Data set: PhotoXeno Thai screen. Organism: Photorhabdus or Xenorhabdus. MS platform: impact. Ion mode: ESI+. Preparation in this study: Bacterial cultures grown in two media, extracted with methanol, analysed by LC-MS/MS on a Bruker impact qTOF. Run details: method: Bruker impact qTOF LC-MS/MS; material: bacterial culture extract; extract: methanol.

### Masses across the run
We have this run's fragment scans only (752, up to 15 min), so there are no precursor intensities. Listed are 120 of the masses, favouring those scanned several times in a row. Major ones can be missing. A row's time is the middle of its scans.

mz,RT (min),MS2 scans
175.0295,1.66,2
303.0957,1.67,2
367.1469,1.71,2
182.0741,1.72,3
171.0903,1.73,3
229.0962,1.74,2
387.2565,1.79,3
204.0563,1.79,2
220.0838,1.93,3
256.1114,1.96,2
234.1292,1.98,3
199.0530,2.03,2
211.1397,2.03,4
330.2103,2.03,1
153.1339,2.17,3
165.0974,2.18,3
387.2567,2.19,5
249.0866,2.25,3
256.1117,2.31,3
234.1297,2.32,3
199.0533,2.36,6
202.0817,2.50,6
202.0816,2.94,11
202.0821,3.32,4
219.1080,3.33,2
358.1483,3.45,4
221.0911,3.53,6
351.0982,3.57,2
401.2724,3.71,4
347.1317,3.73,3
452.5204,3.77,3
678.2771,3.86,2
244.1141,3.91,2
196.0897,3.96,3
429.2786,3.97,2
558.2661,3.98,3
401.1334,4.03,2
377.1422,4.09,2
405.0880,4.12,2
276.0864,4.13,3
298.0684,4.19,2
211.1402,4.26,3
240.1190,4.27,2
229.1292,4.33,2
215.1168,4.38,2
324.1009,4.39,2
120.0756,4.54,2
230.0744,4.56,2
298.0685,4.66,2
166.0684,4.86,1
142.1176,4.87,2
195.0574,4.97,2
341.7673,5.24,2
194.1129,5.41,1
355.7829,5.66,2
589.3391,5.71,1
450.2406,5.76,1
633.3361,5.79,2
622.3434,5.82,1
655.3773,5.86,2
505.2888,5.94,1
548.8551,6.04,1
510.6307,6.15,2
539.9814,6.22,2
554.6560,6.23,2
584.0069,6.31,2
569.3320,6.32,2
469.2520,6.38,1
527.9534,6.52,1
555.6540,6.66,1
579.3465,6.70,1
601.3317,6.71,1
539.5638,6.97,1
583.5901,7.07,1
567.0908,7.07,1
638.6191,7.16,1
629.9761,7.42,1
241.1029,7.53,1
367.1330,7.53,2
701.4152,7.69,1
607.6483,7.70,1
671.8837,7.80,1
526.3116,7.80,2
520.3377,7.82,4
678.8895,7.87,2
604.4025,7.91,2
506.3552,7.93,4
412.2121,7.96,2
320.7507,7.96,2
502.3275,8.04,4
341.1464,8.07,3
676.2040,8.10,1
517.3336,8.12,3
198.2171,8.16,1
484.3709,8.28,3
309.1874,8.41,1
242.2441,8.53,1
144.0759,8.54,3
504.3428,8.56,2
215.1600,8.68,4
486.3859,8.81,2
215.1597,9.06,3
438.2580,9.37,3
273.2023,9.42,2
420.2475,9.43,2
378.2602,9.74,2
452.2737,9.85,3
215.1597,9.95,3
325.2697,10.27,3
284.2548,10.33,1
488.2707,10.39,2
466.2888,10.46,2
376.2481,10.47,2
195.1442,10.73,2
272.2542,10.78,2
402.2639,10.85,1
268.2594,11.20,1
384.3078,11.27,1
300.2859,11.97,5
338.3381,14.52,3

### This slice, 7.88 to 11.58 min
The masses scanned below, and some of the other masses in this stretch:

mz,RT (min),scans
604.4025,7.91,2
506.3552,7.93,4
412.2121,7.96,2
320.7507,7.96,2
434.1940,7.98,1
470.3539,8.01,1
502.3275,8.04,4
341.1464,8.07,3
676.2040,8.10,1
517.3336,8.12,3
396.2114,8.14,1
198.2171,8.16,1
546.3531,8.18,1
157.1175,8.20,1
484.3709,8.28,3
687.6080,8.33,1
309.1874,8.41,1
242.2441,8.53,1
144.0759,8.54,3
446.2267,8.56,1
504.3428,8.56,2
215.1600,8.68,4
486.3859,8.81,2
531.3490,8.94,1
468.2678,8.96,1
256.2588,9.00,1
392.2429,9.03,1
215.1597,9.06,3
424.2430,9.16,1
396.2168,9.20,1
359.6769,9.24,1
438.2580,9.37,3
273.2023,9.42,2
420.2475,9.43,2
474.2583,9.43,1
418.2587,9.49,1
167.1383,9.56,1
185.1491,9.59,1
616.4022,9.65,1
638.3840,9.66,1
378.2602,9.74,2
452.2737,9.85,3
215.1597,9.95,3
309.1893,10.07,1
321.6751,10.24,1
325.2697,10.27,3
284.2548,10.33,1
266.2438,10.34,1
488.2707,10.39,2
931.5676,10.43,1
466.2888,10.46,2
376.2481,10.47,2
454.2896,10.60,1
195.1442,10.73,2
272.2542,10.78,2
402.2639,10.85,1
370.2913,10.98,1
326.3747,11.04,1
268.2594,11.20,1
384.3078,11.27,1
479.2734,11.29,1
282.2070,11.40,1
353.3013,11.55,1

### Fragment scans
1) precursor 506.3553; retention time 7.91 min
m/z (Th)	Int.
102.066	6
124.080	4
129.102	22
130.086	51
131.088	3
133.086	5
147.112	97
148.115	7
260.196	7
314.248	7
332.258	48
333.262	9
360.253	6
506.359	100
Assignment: Likely formula C28H47N3O5 ([M+H]+, ion C28H48N3O5+).
Peak assignments: m/z 506.359 C28H48N3O5+ (precursor) | m/z 360.253 C22H34NO3+ | m/z 332.258 C21H34NO2+ | m/z 314.248 C21H32NO+ | m/z 260.196 C12H26N3O3+ | m/z 147.112 C6H15N2O2+ | m/z 130.086 C6H12NO2+ | m/z 129.102 C6H13N2O+ | m/z 102.066 C3H8N3O+

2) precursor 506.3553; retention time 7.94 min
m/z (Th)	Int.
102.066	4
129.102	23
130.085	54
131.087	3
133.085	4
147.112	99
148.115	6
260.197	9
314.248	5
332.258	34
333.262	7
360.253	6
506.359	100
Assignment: Likely formula C28H47N3O5 ([M+H]+, ion C28H48N3O5+).
Peak assignments: m/z 506.359 C28H48N3O5+ (precursor) | m/z 360.253 C22H34NO3+ | m/z 332.258 C21H34NO2+ | m/z 314.248 C21H32NO+ | m/z 147.112 C6H15N2O2+ | m/z 130.085 C6H12NO2+ | m/z 129.102 C6H13N2O+

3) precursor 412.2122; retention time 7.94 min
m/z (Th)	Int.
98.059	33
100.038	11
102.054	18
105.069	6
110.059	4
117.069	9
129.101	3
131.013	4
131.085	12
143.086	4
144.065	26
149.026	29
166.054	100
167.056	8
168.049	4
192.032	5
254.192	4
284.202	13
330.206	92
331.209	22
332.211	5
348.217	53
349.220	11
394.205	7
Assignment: Formula candidates: C21H34NO5S+, score 0.71. The first would be C21H33NO5S as [M+H]+. Assuming C21H34NO5S+: fragment formulas: 394.205 C21H32NO4S+, 192.032 C6H10NO4S+, 166.054 C5H12NO3S+, 149.026 C5H9O3S+, 144.065 C6H10NO3+, 131.085 C10H11+, 117.069 C9H9+, 110.059 C6H8NO+, 105.069 C8H9+, 102.054 C4H8NO2+, 100.038 C4H6NO2+, 98.059 C5H8NO+.

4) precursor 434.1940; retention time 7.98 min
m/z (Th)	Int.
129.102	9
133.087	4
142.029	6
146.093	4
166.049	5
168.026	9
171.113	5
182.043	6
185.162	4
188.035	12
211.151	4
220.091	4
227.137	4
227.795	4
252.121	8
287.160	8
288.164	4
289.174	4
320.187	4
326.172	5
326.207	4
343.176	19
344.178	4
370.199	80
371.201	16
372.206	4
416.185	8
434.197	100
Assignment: Formula candidates: C18H32N3O7S+, score 0.18.

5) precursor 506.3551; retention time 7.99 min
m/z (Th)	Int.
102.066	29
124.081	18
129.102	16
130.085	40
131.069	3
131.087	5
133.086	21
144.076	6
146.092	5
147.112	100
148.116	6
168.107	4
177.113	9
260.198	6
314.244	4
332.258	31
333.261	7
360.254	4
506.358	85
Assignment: Likely formula C28H47N3O5 ([M+H]+, ion C28H48N3O5+).
Peak assignments: m/z 506.358 C28H48N3O5+ (precursor) | m/z 332.258 C21H34NO2+ | m/z 147.112 C6H15N2O2+ | m/z 146.092 C5H12N3O2+ | m/z 130.085 C6H12NO2+ | m/z 129.102 C6H13N2O+ | m/z 102.066 C3H8N3O+

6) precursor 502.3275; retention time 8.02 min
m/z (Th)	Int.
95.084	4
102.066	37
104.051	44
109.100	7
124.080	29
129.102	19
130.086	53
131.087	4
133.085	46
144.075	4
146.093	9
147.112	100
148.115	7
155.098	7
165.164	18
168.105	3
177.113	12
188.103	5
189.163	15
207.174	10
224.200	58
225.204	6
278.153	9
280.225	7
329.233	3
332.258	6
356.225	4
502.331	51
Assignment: Likely formula C25H47N3O5S ([M+H]+, ion C25H48N3O5S+). Class: Carboxylic acids and derivatives.
Peak assignments: m/z 502.331 C25H48N3O5S+ (precursor) | m/z 278.153 C11H24N3O3S+ | m/z 224.200 C14H26NO+ | m/z 207.174 C14H23O+ | m/z 189.163 C14H21+ | m/z 165.164 C12H21+ | m/z 147.112 C6H15N2O2+ | m/z 146.093 C5H12N3O2+ | m/z 130.086 C6H12NO2+ | m/z 129.102 C6H13N2O+ | m/z 109.100 C8H13+ | m/z 104.051 C4H10NS+ | m/z 102.066 C3H8N3O+
Ranked candidates for C25H47N3O5S [M+H]+: CCCCC=CCCCCCC(O)CC(=O)NC(CCSC)C(=O)NC(CCCCN)C(=O)O (in silico): 10% | other: 90%

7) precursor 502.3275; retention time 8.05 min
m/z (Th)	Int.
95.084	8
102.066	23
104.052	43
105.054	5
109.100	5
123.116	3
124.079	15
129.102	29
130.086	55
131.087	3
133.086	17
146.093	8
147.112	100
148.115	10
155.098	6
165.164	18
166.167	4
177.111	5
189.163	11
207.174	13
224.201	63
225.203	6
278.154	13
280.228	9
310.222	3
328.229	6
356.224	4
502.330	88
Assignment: Likely formula C25H47N3O5S ([M+H]+, ion C25H48N3O5S+). Class: Carboxylic acids and derivatives.
Peak assignments: m/z 502.330 C25H48N3O5S+ (precursor) | m/z 356.224 C19H34NO3S+ | m/z 328.229 C18H34NO2S+ | m/z 280.228 C17H30NO2+ | m/z 278.154 C11H24N3O3S+ | m/z 224.201 C14H26NO+ | m/z 207.174 C14H23O+ | m/z 189.163 C14H21+ | m/z 165.164 C12H21+ | m/z 147.112 C6H15N2O2+ | m/z 130.086 C6H12NO2+ | m/z 129.102 C6H13N2O+ | m/z 109.100 C8H13+ | m/z 104.052 C4H10NS+ | m/z 102.066 C3H8N3O+ | m/z 95.084 C7H11+
Ranked candidates for C25H47N3O5S [M+H]+: CCCCC=CCCCCCC(O)CC(=O)NC(CCSC)C(=O)NC(CCCCN)C(=O)O (in silico): 10% | other: 90%

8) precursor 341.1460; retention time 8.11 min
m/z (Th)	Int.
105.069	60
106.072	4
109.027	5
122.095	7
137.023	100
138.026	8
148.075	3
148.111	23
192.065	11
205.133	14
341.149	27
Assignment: Likely formula C19H20N2O4 ([M+H]+, ion C19H21N2O4+). Class: Carboxylic acids and derivatives.
Peak assignments: m/z 341.149 C19H21N2O4+ (precursor) | m/z 205.133 C12H17N2O+ | m/z 192.065 C10H10NO3+ | m/z 148.111 C10H14N+ | m/z 137.023 C7H5O3+ | m/z 122.095 C8H12N+ | m/z 109.027 C6H5O2+ | m/z 105.069 C8H9+

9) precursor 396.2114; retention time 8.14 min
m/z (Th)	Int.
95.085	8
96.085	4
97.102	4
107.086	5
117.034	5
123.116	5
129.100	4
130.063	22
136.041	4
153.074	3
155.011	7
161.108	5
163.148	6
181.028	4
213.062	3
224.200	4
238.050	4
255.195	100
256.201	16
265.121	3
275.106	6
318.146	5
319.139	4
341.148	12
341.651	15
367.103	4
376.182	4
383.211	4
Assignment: lysophosphatidylethanolamine; LPE 12:1; C17H34NO7P; [M+H]+. The chain is known only by its carbons and double bonds.
Peak assignments: m/z 318.146 C14H25NO5P+ | m/z 255.195 C15H27O3+ | m/z 224.200 C14H26NO+ | m/z 163.148 C12H19+ | m/z 130.063 C9H8N+ | m/z 123.116 C9H15+ | m/z 117.034 C8H5O+ | m/z 107.086 C8H11+ | m/z 97.102 C7H13+ | m/z 95.085 C7H11+

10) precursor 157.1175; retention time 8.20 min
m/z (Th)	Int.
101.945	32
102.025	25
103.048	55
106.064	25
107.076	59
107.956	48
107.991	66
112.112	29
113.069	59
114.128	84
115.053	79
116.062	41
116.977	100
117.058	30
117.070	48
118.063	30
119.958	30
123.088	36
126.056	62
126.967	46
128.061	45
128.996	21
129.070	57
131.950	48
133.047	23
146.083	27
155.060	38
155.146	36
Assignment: Unassigned.

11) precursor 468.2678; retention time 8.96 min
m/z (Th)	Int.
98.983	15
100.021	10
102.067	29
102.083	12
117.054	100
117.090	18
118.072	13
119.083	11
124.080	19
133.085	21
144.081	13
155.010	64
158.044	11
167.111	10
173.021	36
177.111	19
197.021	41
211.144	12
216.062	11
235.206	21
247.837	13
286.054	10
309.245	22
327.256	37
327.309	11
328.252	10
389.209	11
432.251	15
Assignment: Low-mass fragments fit 117.054 C5H9O3+.

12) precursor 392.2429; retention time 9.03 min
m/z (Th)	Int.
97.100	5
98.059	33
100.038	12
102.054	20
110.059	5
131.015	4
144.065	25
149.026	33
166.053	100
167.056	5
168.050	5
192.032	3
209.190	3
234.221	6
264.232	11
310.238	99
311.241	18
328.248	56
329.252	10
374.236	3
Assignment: Likely formula C19H37NO5S ([M+H]+, ion C19H38NO5S+). Class: Carboxylic acids and derivatives.
Peak assignments: m/z 328.248 C18H34NO4+ (loss of CH4OS) | m/z 310.238 C18H32NO3+ | m/z 264.232 C17H30NO+ | m/z 234.221 C16H28N+ | m/z 166.053 C5H12NO3S+ | m/z 149.026 C5H9O3S+ | m/z 144.065 C6H10NO3+ | m/z 131.015 C5H7O2S+ | m/z 110.059 C6H8NO+ | m/z 102.054 C4H8NO2+ | m/z 100.038 C4H6NO2+ | m/z 98.059 C5H8NO+ | m/z 97.100 C7H13+
Ranked candidates for C19H37NO5S [M+H]+: CCCCCCCCCCCC(O)CC(=O)NC(CCS(C)=O)C(=O)O (in silico): 21% | other: 79%

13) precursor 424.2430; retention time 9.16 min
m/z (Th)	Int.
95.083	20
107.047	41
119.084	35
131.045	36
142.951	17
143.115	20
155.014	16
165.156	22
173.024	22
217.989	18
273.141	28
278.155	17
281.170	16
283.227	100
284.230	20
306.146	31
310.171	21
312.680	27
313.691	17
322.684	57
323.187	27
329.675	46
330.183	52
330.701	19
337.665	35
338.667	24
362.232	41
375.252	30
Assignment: Fragments are those of a lysophosphatidylethanolamine. Mass fits LPE 14:1, C19H38NO7P, as [M+H]+. Double-bond position and branching are not determined.
Peak assignments: m/z 330.183 C16H29NO4P+ | m/z 306.146 C13H25NO5P+ | m/z 283.227 C17H31O3+ | m/z 281.170 C16H25O4+ | m/z 273.141 C10H26O6P+ | m/z 142.951 C4O4P+ | m/z 119.084 C9H11+ | m/z 107.047 C7H7O+ | m/z 95.083 C7H11+

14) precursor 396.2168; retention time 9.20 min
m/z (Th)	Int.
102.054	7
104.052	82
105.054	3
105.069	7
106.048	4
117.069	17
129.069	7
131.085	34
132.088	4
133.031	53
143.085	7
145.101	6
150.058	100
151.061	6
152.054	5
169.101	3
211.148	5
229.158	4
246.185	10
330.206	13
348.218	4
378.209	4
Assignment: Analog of 3-hydroxydecanoyl methionine (CCCCCCCC(O)CC(=O)NC(CCSC)C(=O)O); mass difference +76.0313, +C6H4. 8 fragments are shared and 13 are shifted. Formula C21H33NO4S, [M+H]+. The scaffold is a hypothesis.
Peak assignments: m/z 378.209 C21H32NO3S+ (loss of H2O) | m/z 169.101 C13H13+ | m/z 150.058 C5H12NO2S+ | m/z 145.101 C11H13+ | m/z 143.085 C11H11+ | m/z 133.031 C5H9O2S+ | m/z 104.052 C4H10NS+ | m/z 102.054 C4H8NO2+

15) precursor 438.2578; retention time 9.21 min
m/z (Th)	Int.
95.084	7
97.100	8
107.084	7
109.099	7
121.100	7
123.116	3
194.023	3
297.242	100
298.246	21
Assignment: [M+H]+ of LPE 15:1, C20H40NO7P (rule-based lipid annotation). Double-bond position and branching are not determined.
Peak assignments: m/z 297.242 C18H33O3+ | m/z 121.100 C9H13+ | m/z 107.084 C8H11+ | m/z 97.100 C7H13+ | m/z 95.084 C7H11+

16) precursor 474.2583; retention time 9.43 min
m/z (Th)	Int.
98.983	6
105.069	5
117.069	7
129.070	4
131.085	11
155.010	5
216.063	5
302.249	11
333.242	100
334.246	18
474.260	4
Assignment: Level 3: LPE 18:4 | C23H40NO7P | [M+H]+.
Peak assignments: m/z 474.260 C23H41NO7P+ (precursor) | m/z 333.242 C21H33O3+ | m/z 302.249 C20H32NO+ | m/z 131.085 C10H11+ | m/z 117.069 C9H9+ | m/z 105.069 C8H9+ | m/z 98.983 H4O4P+

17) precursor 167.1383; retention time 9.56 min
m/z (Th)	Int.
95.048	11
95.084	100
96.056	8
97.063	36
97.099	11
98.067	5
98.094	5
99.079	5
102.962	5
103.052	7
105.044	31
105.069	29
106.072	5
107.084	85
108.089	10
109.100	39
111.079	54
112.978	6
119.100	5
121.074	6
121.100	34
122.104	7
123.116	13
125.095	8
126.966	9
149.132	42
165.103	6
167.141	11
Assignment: Low-mass fragments fit 98.094 C6H12N+, 97.099 C7H13+.

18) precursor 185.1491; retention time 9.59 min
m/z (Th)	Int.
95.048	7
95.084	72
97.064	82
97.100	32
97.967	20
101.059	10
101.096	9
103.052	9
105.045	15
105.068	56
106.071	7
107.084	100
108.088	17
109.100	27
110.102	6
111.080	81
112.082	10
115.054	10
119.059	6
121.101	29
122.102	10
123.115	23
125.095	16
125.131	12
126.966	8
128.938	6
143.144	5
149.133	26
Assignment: No confident match or formula.

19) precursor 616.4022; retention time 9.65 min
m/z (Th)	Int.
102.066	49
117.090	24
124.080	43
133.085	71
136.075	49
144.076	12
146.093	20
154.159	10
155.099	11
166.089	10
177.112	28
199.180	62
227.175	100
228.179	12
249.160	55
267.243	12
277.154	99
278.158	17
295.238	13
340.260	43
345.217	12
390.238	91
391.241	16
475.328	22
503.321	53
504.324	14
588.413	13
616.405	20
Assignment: Likely formula C33H53N5O6 ([M+H]+, ion C33H54N5O6+). Class: Carboxylic acids and derivatives.
Peak assignments: m/z 616.405 C33H54N5O6+ (precursor) | m/z 588.413 C32H54N5O5+ (loss of CO) | m/z 390.238 C21H32N3O4+ | m/z 345.217 C20H29N2O3+ | m/z 267.243 C16H31N2O+ | m/z 227.175 C12H23N2O2+ | m/z 199.180 C11H23N2O+ | m/z 154.159 C10H20N+ | m/z 136.075 C8H10NO+ | m/z 117.090 C6H13O2+ | m/z 102.066 C3H8N3O+

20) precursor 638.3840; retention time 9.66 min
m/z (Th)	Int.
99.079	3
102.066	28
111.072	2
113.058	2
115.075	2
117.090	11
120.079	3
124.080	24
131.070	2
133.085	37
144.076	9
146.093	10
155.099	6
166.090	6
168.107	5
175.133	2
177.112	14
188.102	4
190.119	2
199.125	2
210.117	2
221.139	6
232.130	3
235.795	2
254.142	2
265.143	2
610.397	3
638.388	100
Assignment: Elutes with scan 19, and together they fit one molecule, C33H53N5O6, as [M+H]+ there and [M+Na]+ here. The ion is then C33H53N5NaO6+.
Peak assignments: m/z 638.388 C33H53N5NaO6+ (precursor) | m/z 610.397 C32H53N5NaO5+ (loss of CO) | m/z 254.142 C7H20N5O5+ | m/z 210.117 C5H16N5O4+ | m/z 175.133 C9H19O3+ | m/z 117.090 C6H13O2+ | m/z 115.075 C6H11O2+ | m/z 102.066 C3H8N3O+ | m/z 99.079 C6H11O+

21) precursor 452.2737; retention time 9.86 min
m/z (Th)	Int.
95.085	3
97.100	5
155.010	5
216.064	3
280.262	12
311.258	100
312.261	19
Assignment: Level 3: LPE 16:1 | C21H42NO7P | [M+H]+.
Peak assignments: m/z 311.258 C19H35O3+ | m/z 280.262 C18H34NO+ | m/z 155.010 C3H8O5P+ | m/z 97.100 C7H13+

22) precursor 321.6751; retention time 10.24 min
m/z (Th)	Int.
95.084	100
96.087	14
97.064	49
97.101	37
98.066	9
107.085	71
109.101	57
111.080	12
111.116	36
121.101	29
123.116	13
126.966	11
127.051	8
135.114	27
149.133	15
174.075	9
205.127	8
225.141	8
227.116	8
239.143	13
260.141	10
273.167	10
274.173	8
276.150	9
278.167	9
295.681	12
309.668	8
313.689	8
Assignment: Low-mass fragments fit 121.101 C9H13+, 111.116 C8H15+, 97.101 C7H13+.

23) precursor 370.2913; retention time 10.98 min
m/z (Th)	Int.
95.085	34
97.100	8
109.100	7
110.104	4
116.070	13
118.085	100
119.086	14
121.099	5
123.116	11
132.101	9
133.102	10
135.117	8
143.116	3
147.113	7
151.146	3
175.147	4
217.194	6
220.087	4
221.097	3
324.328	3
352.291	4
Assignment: Best ion formula, uncertain: C21H40NO4+.
Peak assignments: m/z 135.117 C10H15+ | m/z 132.101 C6H14NO2+ | m/z 123.116 C9H15+ | m/z 121.099 C9H13+ | m/z 118.085 C5H12NO2+ | m/z 116.070 C5H10NO2+ | m/z 109.100 C8H13+ | m/z 97.100 C7H13+ | m/z 95.085 C7H11+

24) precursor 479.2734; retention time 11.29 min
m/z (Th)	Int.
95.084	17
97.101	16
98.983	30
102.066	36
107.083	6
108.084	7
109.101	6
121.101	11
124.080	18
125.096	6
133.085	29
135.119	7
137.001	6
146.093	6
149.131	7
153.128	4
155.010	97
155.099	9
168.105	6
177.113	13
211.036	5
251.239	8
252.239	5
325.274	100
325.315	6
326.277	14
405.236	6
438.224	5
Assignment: Best ion formula, uncertain: C23H44O8P+.
Peak assignments: m/z 405.236 C20H38O6P+ (loss of C3H6O2) | m/z 325.274 C20H37O3+ | m/z 155.010 C3H8O5P+ | m/z 153.128 C10H17O+ | m/z 149.131 C11H17+ | m/z 125.096 C8H13O+ | m/z 121.101 C9H13+ | m/z 109.101 C8H13+ | m/z 98.983 H4O4P+ | m/z 97.101 C7H13+ | m/z 95.084 C7H11+

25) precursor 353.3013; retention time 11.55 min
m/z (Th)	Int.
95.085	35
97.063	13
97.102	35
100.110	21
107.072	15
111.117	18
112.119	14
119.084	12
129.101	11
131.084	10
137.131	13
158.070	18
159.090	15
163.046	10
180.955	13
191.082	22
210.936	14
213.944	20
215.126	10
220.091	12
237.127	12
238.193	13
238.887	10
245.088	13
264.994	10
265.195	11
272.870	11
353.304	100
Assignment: Low-mass fragments fit 111.117 C8H15+, 100.110 C6H14N+, 97.102 C7H13+.

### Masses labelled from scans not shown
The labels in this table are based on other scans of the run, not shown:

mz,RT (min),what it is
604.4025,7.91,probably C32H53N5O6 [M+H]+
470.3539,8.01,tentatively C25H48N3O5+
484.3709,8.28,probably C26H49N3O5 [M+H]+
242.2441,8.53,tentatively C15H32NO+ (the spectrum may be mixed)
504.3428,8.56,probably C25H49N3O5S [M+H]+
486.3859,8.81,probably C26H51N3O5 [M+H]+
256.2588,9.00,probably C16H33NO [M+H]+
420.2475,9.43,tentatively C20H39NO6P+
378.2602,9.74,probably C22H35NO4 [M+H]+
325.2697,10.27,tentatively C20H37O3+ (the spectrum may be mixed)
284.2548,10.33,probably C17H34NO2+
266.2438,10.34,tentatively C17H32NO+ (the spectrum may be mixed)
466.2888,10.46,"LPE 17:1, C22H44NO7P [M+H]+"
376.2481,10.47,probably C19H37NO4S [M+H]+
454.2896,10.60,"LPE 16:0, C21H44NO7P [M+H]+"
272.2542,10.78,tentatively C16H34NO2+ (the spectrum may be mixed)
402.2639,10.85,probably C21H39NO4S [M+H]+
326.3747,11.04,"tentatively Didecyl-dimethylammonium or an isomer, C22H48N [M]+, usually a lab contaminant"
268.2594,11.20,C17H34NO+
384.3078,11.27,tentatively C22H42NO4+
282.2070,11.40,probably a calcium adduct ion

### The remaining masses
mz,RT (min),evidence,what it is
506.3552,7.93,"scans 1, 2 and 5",probably C28H47N3O5 [M+H]+
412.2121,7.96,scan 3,unknown
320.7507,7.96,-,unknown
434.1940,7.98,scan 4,unknown
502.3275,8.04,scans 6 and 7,probably C25H47N3O5S [M+H]+
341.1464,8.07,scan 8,probably C19H20N2O4 [M+H]+
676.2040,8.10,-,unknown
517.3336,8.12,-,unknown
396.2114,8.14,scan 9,"LPE 12:1, C17H34NO7P [M+H]+"
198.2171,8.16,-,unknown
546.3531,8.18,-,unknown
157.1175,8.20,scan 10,unknown
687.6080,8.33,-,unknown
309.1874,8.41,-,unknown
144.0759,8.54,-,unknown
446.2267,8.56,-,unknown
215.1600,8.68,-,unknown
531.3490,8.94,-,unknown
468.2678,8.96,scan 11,unknown
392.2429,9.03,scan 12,probably C19H37NO5S [M+H]+
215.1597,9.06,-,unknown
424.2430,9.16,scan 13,"LPE 14:1, C19H38NO7P [M+H]+"
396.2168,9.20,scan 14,probably C21H33NO4S [M+H]+
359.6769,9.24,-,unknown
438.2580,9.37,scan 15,"LPE 15:1, C20H40NO7P [M+H]+"
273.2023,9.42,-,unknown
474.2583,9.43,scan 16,"LPE 18:4, C23H40NO7P [M+H]+"
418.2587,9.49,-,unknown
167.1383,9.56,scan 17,unknown
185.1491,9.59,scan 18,unknown
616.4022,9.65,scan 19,probably C33H53N5O6 [M+H]+
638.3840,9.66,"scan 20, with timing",probably [M+Na]+ of the molecule that gives 616.4022 (C33H53N5O6)
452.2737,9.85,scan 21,"LPE 16:1, C21H42NO7P [M+H]+"
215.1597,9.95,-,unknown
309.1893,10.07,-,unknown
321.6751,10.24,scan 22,unknown
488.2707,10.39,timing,probably [M+Na]+ of the molecule that gives 466.2888 (LPE 17:1)
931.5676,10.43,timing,probably [2M+H]+ of the molecule that gives 466.2888 (LPE 17:1)
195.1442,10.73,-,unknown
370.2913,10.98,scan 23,tentatively C21H40NO4+
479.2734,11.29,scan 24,tentatively C23H44O8P+
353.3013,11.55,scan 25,unknown

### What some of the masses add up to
- At 9.65 min, 2 masses probably come from one molecule, C33H53N5O6: 616.4022 [M+H]+ and 638.3840 [M+Na]+.
- At 10.46 min, 3 masses probably come from one molecule, LPE 17:1 (C22H44NO7P): 466.2888 [M+H]+, 488.2707 [M+Na]+ and 931.5676 [2M+H]+.